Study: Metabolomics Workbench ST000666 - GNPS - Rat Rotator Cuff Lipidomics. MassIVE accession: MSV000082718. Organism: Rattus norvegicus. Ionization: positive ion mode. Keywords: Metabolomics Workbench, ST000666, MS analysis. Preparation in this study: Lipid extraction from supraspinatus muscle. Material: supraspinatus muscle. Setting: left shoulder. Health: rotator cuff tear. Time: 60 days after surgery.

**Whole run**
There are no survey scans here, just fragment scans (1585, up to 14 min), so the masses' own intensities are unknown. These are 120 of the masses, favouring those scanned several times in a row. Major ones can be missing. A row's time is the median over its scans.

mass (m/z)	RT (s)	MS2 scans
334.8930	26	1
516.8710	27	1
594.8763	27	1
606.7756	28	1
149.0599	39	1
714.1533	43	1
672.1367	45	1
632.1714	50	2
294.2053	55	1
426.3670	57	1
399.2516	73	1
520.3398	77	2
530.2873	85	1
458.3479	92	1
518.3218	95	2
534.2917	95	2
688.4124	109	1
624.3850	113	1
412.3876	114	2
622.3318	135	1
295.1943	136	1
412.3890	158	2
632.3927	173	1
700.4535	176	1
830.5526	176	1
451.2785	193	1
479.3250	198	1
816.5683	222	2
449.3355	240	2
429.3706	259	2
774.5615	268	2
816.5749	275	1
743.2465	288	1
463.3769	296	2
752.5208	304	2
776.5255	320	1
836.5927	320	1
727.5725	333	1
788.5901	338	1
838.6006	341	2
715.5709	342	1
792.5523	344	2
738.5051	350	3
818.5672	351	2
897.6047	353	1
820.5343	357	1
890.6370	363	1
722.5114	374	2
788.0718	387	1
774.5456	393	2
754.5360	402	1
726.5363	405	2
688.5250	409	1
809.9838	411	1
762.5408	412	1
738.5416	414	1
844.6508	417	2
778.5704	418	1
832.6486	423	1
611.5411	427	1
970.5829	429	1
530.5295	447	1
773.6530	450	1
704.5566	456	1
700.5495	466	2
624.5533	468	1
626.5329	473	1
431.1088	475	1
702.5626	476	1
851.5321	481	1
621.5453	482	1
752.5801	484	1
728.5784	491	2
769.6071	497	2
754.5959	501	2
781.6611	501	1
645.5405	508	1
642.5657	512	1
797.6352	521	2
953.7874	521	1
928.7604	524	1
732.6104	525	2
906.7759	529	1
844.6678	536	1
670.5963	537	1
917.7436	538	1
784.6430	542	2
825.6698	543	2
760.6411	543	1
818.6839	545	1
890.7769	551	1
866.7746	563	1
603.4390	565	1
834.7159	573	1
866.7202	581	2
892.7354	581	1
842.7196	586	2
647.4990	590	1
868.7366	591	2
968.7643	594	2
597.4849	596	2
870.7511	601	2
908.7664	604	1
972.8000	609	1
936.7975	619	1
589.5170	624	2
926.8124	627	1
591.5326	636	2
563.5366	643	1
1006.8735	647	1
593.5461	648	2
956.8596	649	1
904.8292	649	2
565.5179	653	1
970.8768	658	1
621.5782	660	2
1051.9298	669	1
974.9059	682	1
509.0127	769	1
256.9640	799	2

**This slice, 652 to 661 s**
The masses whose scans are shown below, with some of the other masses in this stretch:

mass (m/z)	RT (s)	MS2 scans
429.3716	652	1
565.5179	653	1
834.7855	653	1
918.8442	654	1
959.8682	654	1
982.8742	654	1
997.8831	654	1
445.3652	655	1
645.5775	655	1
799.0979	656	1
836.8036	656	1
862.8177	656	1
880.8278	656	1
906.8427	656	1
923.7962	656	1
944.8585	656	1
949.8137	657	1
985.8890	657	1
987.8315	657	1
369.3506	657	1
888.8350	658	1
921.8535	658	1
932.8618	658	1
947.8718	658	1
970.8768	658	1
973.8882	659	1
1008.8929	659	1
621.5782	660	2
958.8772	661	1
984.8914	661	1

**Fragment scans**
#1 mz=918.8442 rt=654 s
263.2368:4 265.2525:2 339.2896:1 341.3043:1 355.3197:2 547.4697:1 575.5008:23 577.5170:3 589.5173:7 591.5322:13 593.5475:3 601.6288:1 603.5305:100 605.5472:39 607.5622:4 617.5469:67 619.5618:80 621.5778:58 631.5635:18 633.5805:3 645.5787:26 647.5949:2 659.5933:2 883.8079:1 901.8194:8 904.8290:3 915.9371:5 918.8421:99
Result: Level 3: TG 55:2 | C58H108O6 | [M+NH4]+.
Annotated peaks: m/z 575.5008 C37H67O4+ | m/z 589.5173 C38H69O4+ | m/z 591.5322 C38H71O4+ | m/z 605.5472 C39H73O4+ | m/z 607.5622 C39H75O4+ | m/z 617.5469 C40H73O4+ | m/z 619.5618 C40H75O4+ | m/z 621.5778 C40H77O4+ | m/z 631.5635 C41H75O4+ | m/z 645.5787 C42H77O4+ | m/z 901.8194 C58H109O6+ | m/z 918.8421 C58H112NO6+ precursor

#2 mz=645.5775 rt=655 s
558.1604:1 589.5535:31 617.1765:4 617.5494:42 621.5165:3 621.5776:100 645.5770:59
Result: Candidate ion formulas, none certain: C42H77O4+ 0.33. Neutral losses: C2H4 to 617.5494.

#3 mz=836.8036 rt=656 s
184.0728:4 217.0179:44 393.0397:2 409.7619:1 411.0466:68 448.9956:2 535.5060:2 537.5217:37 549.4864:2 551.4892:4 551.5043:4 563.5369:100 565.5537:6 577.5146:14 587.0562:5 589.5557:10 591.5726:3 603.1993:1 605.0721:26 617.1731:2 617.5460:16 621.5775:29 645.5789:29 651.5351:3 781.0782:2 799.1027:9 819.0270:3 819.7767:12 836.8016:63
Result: Tentative composition C53H106NO5+.

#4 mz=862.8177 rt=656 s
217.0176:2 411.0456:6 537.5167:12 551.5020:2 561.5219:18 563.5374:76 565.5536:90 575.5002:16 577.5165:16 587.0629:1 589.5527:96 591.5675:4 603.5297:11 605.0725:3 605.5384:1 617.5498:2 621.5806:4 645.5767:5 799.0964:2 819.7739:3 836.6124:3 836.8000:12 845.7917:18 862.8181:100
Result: C55H104O5, [M+NH4]+: TG O-52:2 or an isomer (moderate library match). (ether triacylglycerol).
Annotated peaks: m/z 561.5219 C37H69O3+ | m/z 563.5374 C37H71O3+ | m/z 565.5536 C37H73O3+ | m/z 577.5165 C37H69O4+ | m/z 589.5527 C39H73O3+ | m/z 591.5675 C39H75O3+ | m/z 862.8181 C55H108NO5+ precursor

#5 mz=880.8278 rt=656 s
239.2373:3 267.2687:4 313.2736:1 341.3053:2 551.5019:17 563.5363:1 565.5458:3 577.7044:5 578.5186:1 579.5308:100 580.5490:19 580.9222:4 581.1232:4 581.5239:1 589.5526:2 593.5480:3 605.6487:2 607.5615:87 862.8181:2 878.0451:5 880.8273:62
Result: Lipid: TG 52:0 (C55H106O6, [M+NH4]+). Only the total of carbons and double bonds is known.
Annotated peaks: m/z 267.2687 C18H35O+ | m/z 551.5019 C35H67O4+ | m/z 579.5308 C37H71O4+ | m/z 880.8273 C55H110NO6+ precursor

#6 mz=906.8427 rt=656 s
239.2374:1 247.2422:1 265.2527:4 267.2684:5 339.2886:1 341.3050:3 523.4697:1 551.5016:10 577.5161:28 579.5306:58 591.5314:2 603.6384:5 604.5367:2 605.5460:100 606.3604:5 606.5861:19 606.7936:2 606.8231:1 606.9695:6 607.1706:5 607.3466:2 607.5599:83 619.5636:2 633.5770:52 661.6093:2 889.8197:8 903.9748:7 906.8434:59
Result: Tentative composition C57H110NO6+. The selected precursor is its M+2 isotope peak.

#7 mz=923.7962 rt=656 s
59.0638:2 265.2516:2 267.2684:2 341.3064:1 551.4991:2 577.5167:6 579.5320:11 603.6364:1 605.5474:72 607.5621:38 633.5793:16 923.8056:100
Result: Appears at about the same time as scan 1, and the two masses fit one molecule, C58H108O6, as [M+NH4]+ there and [M+Na]+ here. So this ion is probably C58H108NaO6+.

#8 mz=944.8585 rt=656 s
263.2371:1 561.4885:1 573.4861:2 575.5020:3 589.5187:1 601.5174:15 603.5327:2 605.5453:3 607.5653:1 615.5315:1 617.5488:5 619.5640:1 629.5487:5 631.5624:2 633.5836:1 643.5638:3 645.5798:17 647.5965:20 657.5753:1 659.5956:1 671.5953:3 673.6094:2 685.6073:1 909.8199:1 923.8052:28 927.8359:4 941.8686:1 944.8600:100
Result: [M+NH4]+ of TG 57:3, C60H110O6 (rule-based lipid annotation).
Annotated peaks: m/z 573.4861 C37H65O4+ | m/z 575.5020 C37H67O4+ | m/z 601.5174 C39H69O4+ | m/z 603.5327 C39H71O4+ | m/z 607.5653 C39H75O4+ | m/z 617.5488 C40H73O4+ | m/z 619.5640 C40H75O4+ | m/z 629.5487 C41H73O4+ | m/z 631.5624 C41H75O4+ | m/z 643.5638 C42H75O4+ | m/z 645.5798 C42H77O4+ | m/z 647.5965 C42H79O4+ | m/z 671.5953 C44H79O4+ | m/z 673.6094 C44H81O4+ | m/z 927.8359 C60H111O6+ | m/z 944.8600 C60H114NO6+ precursor

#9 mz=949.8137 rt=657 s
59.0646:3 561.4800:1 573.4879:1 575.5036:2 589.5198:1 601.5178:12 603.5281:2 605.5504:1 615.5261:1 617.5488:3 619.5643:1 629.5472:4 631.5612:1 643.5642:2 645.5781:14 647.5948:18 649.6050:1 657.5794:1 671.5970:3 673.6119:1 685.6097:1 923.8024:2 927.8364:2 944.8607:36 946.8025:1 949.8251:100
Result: Appears at about the same time as scan 8, and together they fit one molecule, C60H110O6, as [M+NH4]+ there and [M+Na]+ here. That would make the ion C60H110NaO6+.
Annotated peaks: m/z 603.5281 C37H72NaO4+ | m/z 949.8251 C60H110NaO6+ precursor

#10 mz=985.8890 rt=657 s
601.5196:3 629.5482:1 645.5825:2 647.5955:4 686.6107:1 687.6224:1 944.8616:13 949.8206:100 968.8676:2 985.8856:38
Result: Tentative composition C62H117N2O6+. This ion alone may not settle the call. Much of the strong signal is not assigned to this ion.

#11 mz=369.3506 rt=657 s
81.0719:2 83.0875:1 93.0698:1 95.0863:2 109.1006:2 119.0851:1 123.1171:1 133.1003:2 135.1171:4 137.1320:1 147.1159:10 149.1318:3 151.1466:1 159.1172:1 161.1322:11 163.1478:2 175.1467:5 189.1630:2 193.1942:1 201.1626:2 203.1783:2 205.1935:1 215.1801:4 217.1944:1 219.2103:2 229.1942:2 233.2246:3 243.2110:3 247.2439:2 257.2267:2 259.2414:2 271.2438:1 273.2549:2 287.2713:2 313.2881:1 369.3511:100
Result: [M+H-H2O]+ of C27H46O; a weak lead is Cholesterol, CC(C)CCCC(C)C1CCC2C3CC=C4CC(O)CCC4(C)C3CCC12C or something close to it. Estimated probability 0.61. Likely class: Steroids and steroid derivatives.
Chance of each structure for C27H46O [M+H-H2O]+: 0.40 Cholesterol, CC(C)CCCC(C)C1CCC2C3CC=C4CC(O)CCC4(C)C3CCC12C | 0.60 something else
Annotated peaks: m/z 93.0698 C7H9+ | m/z 95.0863 C7H11+ | m/z 109.1006 C8H13+ | m/z 119.0851 C9H11+ | m/z 123.1171 C9H15+ | m/z 133.1003 C10H13+ | m/z 135.1171 C10H15+ | m/z 137.1320 C10H17+ | m/z 147.1159 C11H15+ | m/z 149.1318 C11H17+ | m/z 159.1172 C12H15+ | m/z 161.1322 C12H17+ | m/z 163.1478 C12H19+ | m/z 189.1630 C14H21+ | m/z 193.1942 C14H25+ | m/z 201.1626 C15H21+ | m/z 203.1783 C15H23+ | m/z 215.1801 C16H23+ | m/z 217.1944 C16H25+ | m/z 219.2103 C16H27+ | m/z 229.1942 C17H25+ | m/z 243.2110 C18H27+ | m/z 247.2439 C18H31+ | m/z 257.2267 C19H29+ | m/z 259.2414 C19H31+ | m/z 271.2438 C20H31+ | m/z 313.2881 C23H37+ | m/z 369.3511 C27H45+ precursor

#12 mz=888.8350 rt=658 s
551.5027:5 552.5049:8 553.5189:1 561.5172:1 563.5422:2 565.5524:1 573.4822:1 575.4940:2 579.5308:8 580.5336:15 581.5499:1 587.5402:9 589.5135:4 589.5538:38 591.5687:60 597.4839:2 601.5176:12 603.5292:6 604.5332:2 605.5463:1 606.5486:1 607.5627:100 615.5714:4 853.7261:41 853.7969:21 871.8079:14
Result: C57H110NO5+; most likely C57H106O5 as [M+NH4]+. No structure assigned. Estimated probability 0.92. Likely class: Glycerolipids.
Annotated peaks: m/z 551.5027 C35H67O4+ | m/z 579.5308 C37H71O4+ | m/z 580.5336 C36H70NO4+ | m/z 587.5402 C39H71O3+ | m/z 589.5538 C39H73O3+ | m/z 591.5687 C39H75O3+ | m/z 607.5627 C39H75O4+ | m/z 853.7969 C57H105O4+ | m/z 871.8079 C57H107O5+

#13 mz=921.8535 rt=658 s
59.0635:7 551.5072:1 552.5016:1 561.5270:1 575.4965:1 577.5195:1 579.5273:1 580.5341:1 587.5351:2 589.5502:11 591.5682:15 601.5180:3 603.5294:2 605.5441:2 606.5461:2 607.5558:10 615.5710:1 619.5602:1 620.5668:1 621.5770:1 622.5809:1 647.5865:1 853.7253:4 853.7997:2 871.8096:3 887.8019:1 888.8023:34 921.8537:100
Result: Tentative composition C57H113N2O6+. This ion alone may not settle the call.

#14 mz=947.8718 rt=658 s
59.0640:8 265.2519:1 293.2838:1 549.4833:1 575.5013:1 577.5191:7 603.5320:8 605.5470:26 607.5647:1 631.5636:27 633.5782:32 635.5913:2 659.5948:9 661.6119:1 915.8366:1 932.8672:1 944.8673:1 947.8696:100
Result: Tentative composition C59H115N2O6+. This ion alone may not settle the call. Estimated probability 0.83.

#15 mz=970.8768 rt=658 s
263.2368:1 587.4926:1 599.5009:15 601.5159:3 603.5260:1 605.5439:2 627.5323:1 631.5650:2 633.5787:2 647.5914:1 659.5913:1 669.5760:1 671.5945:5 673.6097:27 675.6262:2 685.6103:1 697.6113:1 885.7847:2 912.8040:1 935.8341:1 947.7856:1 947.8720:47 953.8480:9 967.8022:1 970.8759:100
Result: Level 3: TG 59:4 | C62H112O6 | [M+NH4]+. Only the total of carbons and double bonds is known.
Annotated peaks: m/z 599.5009 C39H67O4+ | m/z 601.5159 C39H69O4+ | m/z 633.5787 C41H77O4+ | m/z 671.5945 C44H79O4+ | m/z 673.6097 C44H81O4+ | m/z 675.6262 C44H83O4+ | m/z 885.7847 C57H105O6+ | m/z 953.8480 C62H113O6+ | m/z 970.8759 C62H116NO6+ precursor

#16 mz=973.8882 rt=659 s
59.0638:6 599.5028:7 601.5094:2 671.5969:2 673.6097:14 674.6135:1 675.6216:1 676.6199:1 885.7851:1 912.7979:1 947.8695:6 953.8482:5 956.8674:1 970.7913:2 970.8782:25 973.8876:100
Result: Ion formula C61H117N2O6+; adduct and structure open. This ion alone may not settle the call.

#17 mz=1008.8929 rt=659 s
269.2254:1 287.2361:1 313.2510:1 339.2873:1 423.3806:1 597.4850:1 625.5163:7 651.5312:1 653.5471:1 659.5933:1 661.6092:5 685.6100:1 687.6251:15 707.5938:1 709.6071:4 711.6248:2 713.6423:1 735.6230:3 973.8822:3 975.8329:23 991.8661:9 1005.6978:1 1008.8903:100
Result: [M+NH4]+ of TG 62:6, C65H114O6 (rule-based lipid annotation).
Annotated peaks: m/z 287.2361 C20H31O+ | m/z 625.5163 C41H69O4+ | m/z 651.5312 C43H71O4+ | m/z 659.5933 C43H79O4+ | m/z 661.6092 C43H81O4+ | m/z 687.6251 C45H83O4+ | m/z 707.5938 C47H79O4+ | m/z 711.6248 C47H83O4+ | m/z 973.8822 C65H115NO4+• | m/z 991.8661 C65H115O6+ | m/z 1008.8903 C65H118NO6+ precursor

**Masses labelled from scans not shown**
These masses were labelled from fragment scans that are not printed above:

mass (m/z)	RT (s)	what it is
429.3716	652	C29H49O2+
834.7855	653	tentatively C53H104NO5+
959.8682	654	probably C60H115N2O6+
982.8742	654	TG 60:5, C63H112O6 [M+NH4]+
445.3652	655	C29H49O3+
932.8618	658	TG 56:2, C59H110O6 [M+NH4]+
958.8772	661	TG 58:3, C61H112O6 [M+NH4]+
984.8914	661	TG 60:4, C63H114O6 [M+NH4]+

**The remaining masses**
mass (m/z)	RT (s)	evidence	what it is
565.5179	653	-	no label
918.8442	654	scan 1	TG 55:2, C58H108O6 [M+NH4]+
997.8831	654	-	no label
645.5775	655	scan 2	no label
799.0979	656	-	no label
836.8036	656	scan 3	tentatively C53H106NO5+
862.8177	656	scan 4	tentatively TG O-52:2 or an isomer, C55H104O5 [M+NH4]+
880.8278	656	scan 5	TG 52:0, C55H106O6 [M+NH4]+
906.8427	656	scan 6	perhaps an isotope peak of C57H110NO6+
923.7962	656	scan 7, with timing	probably [M+Na]+ of the molecule that gives 918.8442 (TG 55:2)
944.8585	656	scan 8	TG 57:3, C60H110O6 [M+NH4]+
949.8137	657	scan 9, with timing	probably [M+Na]+ of the molecule that gives 944.8585 (TG 57:3)
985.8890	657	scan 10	tentatively C62H117N2O6+ (the spectrum may be mixed)
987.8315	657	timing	probably [M+Na]+ of the molecule that gives 982.8742 (TG 60:5)
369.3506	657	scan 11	tentatively Cholesterol or an isomer, C27H46O [M+H-H2O]+
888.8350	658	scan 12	probably C57H106O5 [M+NH4]+
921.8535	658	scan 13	tentatively C57H113N2O6+
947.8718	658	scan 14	tentatively C59H115N2O6+
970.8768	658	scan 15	TG 59:4, C62H112O6 [M+NH4]+
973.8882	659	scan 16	probably C61H117N2O6+
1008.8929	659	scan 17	TG 62:6, C65H114O6 [M+NH4]+
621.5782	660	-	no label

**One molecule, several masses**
- At 654 s, 2 masses probably come from one molecule, TG 55:2 (C58H108O6): 918.8442 [M+NH4]+ and 923.7962 [M+Na]+.
- At 654 s, 2 masses probably come from one molecule, TG 60:5 (C63H112O6): 982.8742 [M+NH4]+ and 987.8315 [M+Na]+.
- At 656 s, 2 masses probably come from one molecule, TG 57:3 (C60H110O6): 944.8585 [M+NH4]+ and 949.8137 [M+Na]+.